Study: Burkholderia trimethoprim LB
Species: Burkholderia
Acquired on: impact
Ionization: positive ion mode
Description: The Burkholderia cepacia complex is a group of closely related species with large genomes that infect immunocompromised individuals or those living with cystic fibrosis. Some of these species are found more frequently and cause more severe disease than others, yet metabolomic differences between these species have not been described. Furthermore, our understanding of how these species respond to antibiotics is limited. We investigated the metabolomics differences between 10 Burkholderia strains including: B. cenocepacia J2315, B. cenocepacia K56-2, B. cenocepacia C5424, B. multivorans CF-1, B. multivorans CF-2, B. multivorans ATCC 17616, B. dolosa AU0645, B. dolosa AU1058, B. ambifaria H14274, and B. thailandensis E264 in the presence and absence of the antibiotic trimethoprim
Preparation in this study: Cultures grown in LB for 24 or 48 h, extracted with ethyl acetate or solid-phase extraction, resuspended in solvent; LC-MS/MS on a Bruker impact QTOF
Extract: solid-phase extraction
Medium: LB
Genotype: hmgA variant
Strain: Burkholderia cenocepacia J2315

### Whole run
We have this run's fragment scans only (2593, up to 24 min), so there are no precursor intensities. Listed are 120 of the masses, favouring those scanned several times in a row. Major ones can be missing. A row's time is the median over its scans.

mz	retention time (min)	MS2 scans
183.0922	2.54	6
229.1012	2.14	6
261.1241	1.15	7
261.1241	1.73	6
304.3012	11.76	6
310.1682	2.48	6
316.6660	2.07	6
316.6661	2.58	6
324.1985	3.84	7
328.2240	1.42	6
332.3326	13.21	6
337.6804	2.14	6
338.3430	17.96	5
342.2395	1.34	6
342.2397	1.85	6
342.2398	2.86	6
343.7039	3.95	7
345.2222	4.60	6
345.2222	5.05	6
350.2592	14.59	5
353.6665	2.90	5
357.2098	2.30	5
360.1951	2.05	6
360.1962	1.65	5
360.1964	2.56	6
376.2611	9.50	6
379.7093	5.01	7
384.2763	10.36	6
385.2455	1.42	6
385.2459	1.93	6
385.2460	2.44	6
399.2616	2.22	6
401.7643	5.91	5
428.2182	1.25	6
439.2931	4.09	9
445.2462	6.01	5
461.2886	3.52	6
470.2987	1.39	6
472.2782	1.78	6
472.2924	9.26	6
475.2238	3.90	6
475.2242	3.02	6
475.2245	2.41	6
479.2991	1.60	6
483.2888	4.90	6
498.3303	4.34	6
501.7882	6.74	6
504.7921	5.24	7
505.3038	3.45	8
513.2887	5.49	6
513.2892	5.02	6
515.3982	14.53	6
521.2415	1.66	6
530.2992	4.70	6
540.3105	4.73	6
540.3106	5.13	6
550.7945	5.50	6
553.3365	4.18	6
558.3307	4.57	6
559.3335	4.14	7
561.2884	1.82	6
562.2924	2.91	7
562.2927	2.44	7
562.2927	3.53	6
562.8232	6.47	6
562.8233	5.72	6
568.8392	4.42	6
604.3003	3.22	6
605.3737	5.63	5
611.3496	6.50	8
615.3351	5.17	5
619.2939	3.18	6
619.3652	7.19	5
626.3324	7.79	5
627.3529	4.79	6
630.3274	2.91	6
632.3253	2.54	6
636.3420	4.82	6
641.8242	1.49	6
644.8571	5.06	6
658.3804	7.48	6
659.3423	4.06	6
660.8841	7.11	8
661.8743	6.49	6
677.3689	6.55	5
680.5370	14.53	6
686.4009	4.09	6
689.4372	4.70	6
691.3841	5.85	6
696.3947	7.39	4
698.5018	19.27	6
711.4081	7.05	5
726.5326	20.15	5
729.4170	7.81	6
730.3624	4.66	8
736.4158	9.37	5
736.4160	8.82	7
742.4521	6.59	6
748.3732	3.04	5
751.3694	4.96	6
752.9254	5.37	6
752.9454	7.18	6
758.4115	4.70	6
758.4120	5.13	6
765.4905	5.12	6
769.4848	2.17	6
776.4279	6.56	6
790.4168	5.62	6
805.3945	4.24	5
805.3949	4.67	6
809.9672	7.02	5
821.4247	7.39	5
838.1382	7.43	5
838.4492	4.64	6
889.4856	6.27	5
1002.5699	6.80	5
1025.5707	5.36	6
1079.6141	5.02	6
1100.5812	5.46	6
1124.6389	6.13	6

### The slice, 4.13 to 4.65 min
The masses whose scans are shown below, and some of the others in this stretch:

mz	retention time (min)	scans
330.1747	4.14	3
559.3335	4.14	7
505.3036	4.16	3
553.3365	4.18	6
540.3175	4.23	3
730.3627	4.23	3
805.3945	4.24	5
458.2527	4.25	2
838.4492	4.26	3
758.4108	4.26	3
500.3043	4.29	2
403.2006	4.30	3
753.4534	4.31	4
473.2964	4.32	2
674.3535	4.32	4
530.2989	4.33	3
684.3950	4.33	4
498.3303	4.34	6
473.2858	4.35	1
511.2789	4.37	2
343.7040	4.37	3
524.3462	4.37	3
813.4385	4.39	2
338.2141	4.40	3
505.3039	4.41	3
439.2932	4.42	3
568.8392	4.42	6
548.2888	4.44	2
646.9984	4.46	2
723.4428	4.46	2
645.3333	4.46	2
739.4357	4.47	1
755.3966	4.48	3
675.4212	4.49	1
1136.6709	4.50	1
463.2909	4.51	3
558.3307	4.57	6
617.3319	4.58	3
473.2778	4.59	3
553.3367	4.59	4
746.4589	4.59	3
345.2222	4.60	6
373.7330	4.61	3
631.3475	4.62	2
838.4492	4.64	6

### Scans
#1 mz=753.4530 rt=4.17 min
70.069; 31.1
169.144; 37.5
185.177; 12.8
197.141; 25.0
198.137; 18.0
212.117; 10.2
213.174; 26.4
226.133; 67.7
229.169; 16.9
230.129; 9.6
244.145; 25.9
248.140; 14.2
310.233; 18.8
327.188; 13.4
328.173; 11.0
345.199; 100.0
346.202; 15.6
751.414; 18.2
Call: Likely formula C35H60N8O10 ([M+H]+, ion C35H61N8O10+). This scan alone may not settle the call.
Peaks: 345.199: C12H25N8O4+ | 328.173: C12H22N7O4+ | 310.233: C13H32N3O5+ | 248.140: C15H20O3+• | 244.145: C14H18N3O+ | 230.129: C13H16N3O+ | 229.169: C15H21N2+ | 226.133: C14H16N3+ | 169.144: C8H17N4+

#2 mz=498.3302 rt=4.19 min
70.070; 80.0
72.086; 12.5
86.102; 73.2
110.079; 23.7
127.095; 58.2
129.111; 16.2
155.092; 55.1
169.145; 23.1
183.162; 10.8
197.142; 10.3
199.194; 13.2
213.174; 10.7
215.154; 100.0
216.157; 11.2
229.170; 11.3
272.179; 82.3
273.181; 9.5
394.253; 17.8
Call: The ion is C24H44N5O6+. This scan alone may not settle the call.

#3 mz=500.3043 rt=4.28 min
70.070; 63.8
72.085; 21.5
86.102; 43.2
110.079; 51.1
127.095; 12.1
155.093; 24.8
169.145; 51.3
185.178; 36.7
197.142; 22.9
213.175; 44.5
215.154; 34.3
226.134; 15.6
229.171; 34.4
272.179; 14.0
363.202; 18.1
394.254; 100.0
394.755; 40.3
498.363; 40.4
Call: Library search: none. Formula: undetermined. Low-mass fragments fit 169.145 C8H17N4+, 155.093 C6H11N4O+.

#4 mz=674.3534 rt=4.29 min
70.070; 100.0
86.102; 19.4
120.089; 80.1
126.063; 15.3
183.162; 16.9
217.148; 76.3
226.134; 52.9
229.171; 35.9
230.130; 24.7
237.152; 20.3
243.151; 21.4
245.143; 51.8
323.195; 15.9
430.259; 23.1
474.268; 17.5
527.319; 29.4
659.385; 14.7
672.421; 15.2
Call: Best ion formula, uncertain: C32H48N7O9+. This scan alone may not settle the call.

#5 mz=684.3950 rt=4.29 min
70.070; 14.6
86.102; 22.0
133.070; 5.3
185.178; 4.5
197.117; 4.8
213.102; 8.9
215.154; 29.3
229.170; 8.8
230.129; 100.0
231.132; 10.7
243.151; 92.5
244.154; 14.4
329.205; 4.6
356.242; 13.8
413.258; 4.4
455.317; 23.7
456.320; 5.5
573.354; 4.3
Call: Likely formula C31H53N7O10 ([M+H]+, ion C31H54N7O10+). Class: Carboxylic acids and derivatives. This scan alone may not settle the call.
Peaks: 413.258: C28H33N2O+ | 356.242: C19H34NO5+ | 230.129: C13H16N3O+ | 229.170: C15H21N2+ | 215.154: C14H19N2+ | 213.102: C13H13N2O+ | 197.117: C11H17O3+

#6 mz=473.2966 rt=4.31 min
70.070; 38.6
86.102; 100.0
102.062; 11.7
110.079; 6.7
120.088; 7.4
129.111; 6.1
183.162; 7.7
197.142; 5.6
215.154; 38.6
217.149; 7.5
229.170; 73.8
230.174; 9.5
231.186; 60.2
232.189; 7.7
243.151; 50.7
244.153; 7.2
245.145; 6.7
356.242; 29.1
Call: Best ion formula, uncertain: C22H41N4O7+. This scan alone may not settle the call.
Peaks: 356.242: C19H34NO5+ (C3H7N3O2 lost) | 231.186: C15H23N2+ | 229.170: C15H21N2+ | 215.154: C14H19N2+

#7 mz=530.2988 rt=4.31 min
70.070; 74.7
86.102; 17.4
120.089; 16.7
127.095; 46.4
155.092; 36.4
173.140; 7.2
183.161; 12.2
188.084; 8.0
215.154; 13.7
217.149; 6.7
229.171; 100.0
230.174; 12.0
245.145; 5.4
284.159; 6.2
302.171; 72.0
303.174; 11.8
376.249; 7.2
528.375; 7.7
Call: Tentatively CCC(C)C(NC(=O)C1CCCN1C(=O)C(Cc1ccccc1)NC(=O)C1CCCN1C(=O)CN)C(=O)O or a related isomer (C27H39N5O6, [M+H]+). This scan alone may not settle the call.
Possible structures for C27H39N5O6 [M+H]+ (probability): CCC(C)C(NC(=O)C1CCCN1C(=O)C(Cc1ccccc1)NC(=O)C1CCCN1C(=O)CN)C(=O)O: 0.17 | CC(C)CC(NC(=O)C1CCCN1C(=O)C(Cc1ccccc1)NC(=O)C1CCCN1C(=O)CN)C(=O)O: 0.07 | something else: 0.76
Peaks: 302.171: C13H24N3O5+ | 284.159: C13H22N3O4+ | 229.171: C15H21N2+ | 215.154: C14H19N2+ | 183.161: C9H19N4+ | 173.140: C7H17N4O+ | 155.092: C6H11N4O+

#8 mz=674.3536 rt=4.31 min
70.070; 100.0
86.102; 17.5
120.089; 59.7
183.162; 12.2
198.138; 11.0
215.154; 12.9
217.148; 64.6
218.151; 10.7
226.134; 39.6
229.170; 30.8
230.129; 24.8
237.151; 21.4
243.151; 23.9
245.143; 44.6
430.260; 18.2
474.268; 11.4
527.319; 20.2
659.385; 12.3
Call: Best ion formula, uncertain: C32H48N7O9+. This scan alone may not settle the call.

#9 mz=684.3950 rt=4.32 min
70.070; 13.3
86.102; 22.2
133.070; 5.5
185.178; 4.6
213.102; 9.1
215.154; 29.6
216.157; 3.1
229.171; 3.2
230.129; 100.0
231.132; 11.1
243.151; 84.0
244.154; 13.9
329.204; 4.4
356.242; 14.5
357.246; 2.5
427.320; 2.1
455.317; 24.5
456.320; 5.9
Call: Likely formula C31H53N7O10 ([M+H]+, ion C31H54N7O10+). This scan alone may not settle the call.
Peaks: 356.242: C19H34NO5+ | 329.204: C11H29N4O7+ | 230.129: C13H16N3O+ | 215.154: C14H19N2+ | 213.102: C13H13N2O+

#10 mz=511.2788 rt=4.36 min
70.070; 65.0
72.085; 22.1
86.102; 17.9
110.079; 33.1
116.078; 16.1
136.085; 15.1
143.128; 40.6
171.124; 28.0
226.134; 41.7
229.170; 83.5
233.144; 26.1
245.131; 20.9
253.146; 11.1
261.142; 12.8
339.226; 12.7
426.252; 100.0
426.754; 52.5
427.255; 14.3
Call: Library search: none. Formula: undetermined. Low-mass fragments fit 171.124 C7H15N4O+.

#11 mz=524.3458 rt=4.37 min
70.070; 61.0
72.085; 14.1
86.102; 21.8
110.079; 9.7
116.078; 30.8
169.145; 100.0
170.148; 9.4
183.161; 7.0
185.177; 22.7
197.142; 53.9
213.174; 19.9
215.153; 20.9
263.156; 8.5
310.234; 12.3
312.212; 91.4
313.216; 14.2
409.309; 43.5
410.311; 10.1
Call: Tentatively CC(C)CC(NC(=O)C(N)C(C)C)C(=O)N1CCCC1C(=O)NC(C(=O)N1CCCC1C(=O)O)C(C)C or a related isomer (C26H45N5O6, [M+H]+). Class: Polypeptides. This scan alone may not settle the call.
Peaks: 312.212: C12H30N3O6+ | 310.234: C13H32N3O5+ | 215.153: C14H19N2+ | 183.161: C9H19N4+ | 169.145: C8H17N4+

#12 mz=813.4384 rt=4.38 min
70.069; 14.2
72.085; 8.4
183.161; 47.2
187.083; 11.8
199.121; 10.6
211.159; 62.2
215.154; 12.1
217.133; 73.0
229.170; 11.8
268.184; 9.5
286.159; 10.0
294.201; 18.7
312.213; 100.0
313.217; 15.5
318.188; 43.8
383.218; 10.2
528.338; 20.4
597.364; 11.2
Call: Likely formula C36H60N8O13 ([M+H]+, ion C36H61N8O13+). This scan alone may not settle the call.
Peaks: 318.188: C11H24N7O4+ | 312.213: C12H30N3O6+ | 286.159: C21H20N+ | 229.170: C15H21N2+ | 217.133: C13H17N2O+ | 215.154: C14H19N2+

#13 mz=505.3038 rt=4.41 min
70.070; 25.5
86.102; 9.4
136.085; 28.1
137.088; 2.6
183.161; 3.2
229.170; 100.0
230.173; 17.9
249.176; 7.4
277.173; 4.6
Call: Tentatively CCC(C)C(NC(=O)C1CCCN1C(=O)C(NC(=O)C(N)Cc1ccc(O)cc1)C(C)CC)C(=O)O or a related isomer (C26H40N4O6, [M+H]+). This scan alone may not settle the call.
Peaks: 229.170: C15H21N2+

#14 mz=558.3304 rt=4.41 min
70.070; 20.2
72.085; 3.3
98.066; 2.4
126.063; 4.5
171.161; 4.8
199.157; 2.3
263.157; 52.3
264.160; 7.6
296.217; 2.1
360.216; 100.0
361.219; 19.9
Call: Likely CC(C)C(N)C(=O)NC(C(=O)N1CCCC1C(=O)N1CCCC1C(=O)NC(Cc1ccccc1)C(=O)O)C(C)C or a close isomer (C29H43N5O6, [M+H]+). This scan alone may not settle the call.
Peaks: 171.161: C8H19N4+

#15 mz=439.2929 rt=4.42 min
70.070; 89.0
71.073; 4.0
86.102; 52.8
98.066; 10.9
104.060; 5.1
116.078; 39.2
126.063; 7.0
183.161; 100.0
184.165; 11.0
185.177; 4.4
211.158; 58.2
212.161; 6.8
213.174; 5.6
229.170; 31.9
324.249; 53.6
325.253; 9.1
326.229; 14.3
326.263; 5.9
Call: The ion is C22H39N4O5+. This scan alone may not settle the call.

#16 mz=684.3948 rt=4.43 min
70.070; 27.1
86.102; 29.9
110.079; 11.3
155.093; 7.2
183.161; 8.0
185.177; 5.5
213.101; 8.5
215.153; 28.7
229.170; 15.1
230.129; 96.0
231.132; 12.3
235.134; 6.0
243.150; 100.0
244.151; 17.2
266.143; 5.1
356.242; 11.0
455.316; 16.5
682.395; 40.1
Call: Best ion formula, uncertain: C31H54N7O10+. This scan alone may not settle the call.

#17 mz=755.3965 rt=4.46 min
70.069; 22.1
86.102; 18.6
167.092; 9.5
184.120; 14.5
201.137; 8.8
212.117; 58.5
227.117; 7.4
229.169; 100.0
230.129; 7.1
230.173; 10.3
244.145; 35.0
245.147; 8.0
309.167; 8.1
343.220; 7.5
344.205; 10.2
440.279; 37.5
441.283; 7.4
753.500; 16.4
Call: Likely formula C33H54N8O12 ([M+H]+, ion C33H55N8O12+). This scan alone may not settle the call.
Peaks: 440.279: C27H38NO4+ | 344.205: C13H26N7O4+ | 343.220: C13H27N8O3+ | 309.167: C13H21N6O3+ | 244.145: C14H18N3O+ | 230.129: C13H16N3O+ | 229.169: C15H21N2+ | 227.117: C14H15N2O+ | 184.120: C7H14N5O+ | 167.092: C7H11N4O+

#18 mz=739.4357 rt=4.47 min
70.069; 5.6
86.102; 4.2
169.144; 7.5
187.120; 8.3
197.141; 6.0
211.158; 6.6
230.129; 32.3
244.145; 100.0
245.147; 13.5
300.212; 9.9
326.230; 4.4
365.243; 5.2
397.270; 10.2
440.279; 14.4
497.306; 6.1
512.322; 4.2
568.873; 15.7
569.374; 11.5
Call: Likely formula C34H58N8O10 ([M+H]+, ion C34H59N8O10+). This scan alone may not settle the call.
Peaks: 569.374: C25H53N4O10+ (C9H6N4 lost) | 440.279: C27H38NO4+ | 365.243: C20H33N2O4+ | 244.145: C14H18N3O+ | 230.129: C13H16N3O+ | 187.120: C7H15N4O2+ | 169.144: C8H17N4+

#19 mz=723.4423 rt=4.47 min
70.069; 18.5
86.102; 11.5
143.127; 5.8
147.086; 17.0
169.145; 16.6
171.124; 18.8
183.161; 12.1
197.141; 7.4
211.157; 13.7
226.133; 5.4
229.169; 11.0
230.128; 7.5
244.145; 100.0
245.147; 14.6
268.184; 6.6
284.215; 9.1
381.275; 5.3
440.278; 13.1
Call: Likely formula C34H58N8O9 ([M+H]+, ion C34H59N8O9+). This scan alone may not settle the call.
Peaks: 440.278: C27H38NO4+ | 244.145: C14H18N3O+ | 230.128: C13H16N3O+ | 229.169: C15H21N2+ | 226.133: C14H16N3+ | 183.161: C9H19N4+ | 171.124: C7H15N4O+ | 169.145: C8H17N4+

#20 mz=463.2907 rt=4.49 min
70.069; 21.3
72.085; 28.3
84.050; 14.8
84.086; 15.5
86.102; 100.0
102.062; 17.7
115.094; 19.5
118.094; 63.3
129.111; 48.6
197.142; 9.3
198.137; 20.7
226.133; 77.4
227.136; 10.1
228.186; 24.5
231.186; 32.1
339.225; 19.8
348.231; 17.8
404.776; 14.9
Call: Best ion formula, uncertain: C22H40N4NaO5+. This ion alone may not settle the call.

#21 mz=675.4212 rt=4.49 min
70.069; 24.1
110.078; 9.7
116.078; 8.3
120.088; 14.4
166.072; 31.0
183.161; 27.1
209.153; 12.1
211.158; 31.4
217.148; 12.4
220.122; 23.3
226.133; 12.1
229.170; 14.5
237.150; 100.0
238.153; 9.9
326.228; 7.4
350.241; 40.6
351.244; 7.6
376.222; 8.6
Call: The ion is C33H55N8O7+. This scan alone may not settle the call.

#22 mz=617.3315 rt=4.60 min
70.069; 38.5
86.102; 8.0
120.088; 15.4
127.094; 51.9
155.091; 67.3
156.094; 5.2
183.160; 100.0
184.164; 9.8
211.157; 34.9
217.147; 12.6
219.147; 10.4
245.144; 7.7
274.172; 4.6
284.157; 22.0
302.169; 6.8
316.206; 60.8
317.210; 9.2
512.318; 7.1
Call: Likely formula C30H44N6O8 ([M+H]+, ion C30H45N6O8+). Class: Polypeptides. This scan alone may not settle the call.
Possible structures for C30H44N6O8 [M+H]+ (probability): CC(C)CC(NC(=O)C1CCCN1C(=O)C(Cc1ccccc1)NC(=O)C1CCCN1C(=O)CN)C(=O)NC(CO)C(=O)O (in silico): 0.07 | CCC(C)C(NC(=O)C1CCCN1C(=O)C(Cc1ccccc1)NC(=O)C1CCCN1C(=O)CN)C(=O)NC(CO)C(=O)O (in silico): 0.07 | something else: 0.86
Peaks: 316.206: C23H26N+ | 284.157: C8H22N5O6+ | 183.160: C9H19N4+

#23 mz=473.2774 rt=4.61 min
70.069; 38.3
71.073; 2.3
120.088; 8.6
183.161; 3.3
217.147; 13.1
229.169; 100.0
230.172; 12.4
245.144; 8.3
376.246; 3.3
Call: The ion is C25H37N4O5+. This scan alone may not settle the call.

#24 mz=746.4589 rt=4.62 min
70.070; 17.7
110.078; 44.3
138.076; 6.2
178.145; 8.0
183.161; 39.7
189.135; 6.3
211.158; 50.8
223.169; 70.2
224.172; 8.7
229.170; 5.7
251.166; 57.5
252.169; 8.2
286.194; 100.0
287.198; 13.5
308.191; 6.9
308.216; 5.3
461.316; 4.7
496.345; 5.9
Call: Likely formula C36H59N9O8 ([M+H]+, ion C36H60N9O8+). This scan alone may not settle the call.
Peaks: 496.345: C20H46N7O7+ | 461.316: C30H41N2O2+ | 308.216: C9H26N9O3+ | 251.166: C18H21N+• | 229.170: C15H21N2+ | 223.169: C14H23O2+ | 189.135: C7H17N4O2+ | 183.161: C9H19N4+ | 138.076: C4H12NO4+

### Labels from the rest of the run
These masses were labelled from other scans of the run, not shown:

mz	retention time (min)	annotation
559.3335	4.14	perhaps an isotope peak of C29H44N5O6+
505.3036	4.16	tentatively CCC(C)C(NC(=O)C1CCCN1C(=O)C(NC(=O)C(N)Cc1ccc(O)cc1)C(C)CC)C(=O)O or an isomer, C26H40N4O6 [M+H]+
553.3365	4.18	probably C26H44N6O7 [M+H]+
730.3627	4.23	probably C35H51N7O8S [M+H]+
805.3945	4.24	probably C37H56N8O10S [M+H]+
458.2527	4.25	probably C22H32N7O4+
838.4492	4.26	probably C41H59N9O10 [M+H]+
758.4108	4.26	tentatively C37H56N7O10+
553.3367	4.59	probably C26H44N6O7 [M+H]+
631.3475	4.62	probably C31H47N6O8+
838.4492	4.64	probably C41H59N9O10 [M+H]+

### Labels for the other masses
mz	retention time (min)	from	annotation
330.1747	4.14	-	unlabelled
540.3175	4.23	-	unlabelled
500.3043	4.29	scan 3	unlabelled
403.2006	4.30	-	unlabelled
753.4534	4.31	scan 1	probably C35H60N8O10 [M+H]+
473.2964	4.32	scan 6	tentatively C22H41N4O7+
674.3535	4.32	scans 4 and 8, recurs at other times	tentatively C32H48N7O9+ (perhaps background, or a peak's tail)
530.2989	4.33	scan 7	tentatively CCC(C)C(NC(=O)C1CCCN1C(=O)C(Cc1ccccc1)NC(=O)C1CCCN1C(=O)CN)C(=O)O or an isomer, C27H39N5O6 [M+H]+
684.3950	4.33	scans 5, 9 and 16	probably C31H53N7O10 [M+H]+
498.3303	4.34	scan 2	probably C24H44N5O6+
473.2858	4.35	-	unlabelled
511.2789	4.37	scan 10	unlabelled
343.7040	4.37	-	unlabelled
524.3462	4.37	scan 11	tentatively CC(C)CC(NC(=O)C(N)C(C)C)C(=O)N1CCCC1C(=O)NC(C(=O)N1CCCC1C(=O)O)C(C)C or an isomer, C26H45N5O6 [M+H]+
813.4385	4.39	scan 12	probably C36H60N8O13 [M+H]+
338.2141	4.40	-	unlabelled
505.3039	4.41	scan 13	tentatively CCC(C)C(NC(=O)C1CCCN1C(=O)C(NC(=O)C(N)Cc1ccc(O)cc1)C(C)CC)C(=O)O or an isomer, C26H40N4O6 [M+H]+
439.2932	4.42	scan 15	probably C22H39N4O5+
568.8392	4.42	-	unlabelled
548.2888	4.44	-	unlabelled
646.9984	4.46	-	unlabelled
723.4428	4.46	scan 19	probably C34H58N8O9 [M+H]+
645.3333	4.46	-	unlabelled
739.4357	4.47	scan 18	probably C34H58N8O10 [M+H]+
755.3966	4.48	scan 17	probably C33H54N8O12 [M+H]+
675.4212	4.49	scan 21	probably C33H55N8O7+
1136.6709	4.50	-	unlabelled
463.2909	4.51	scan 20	tentatively C22H40N4NaO5+
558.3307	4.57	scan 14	likely CC(C)C(N)C(=O)NC(C(=O)N1CCCC1C(=O)N1CCCC1C(=O)NC(Cc1ccccc1)C(=O)O)C(C)C or an isomer, C29H43N5O6 [M+H]+
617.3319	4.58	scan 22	probably C30H44N6O8 [M+H]+
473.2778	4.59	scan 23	probably C25H37N4O5+
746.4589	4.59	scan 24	probably C36H59N9O8 [M+H]+
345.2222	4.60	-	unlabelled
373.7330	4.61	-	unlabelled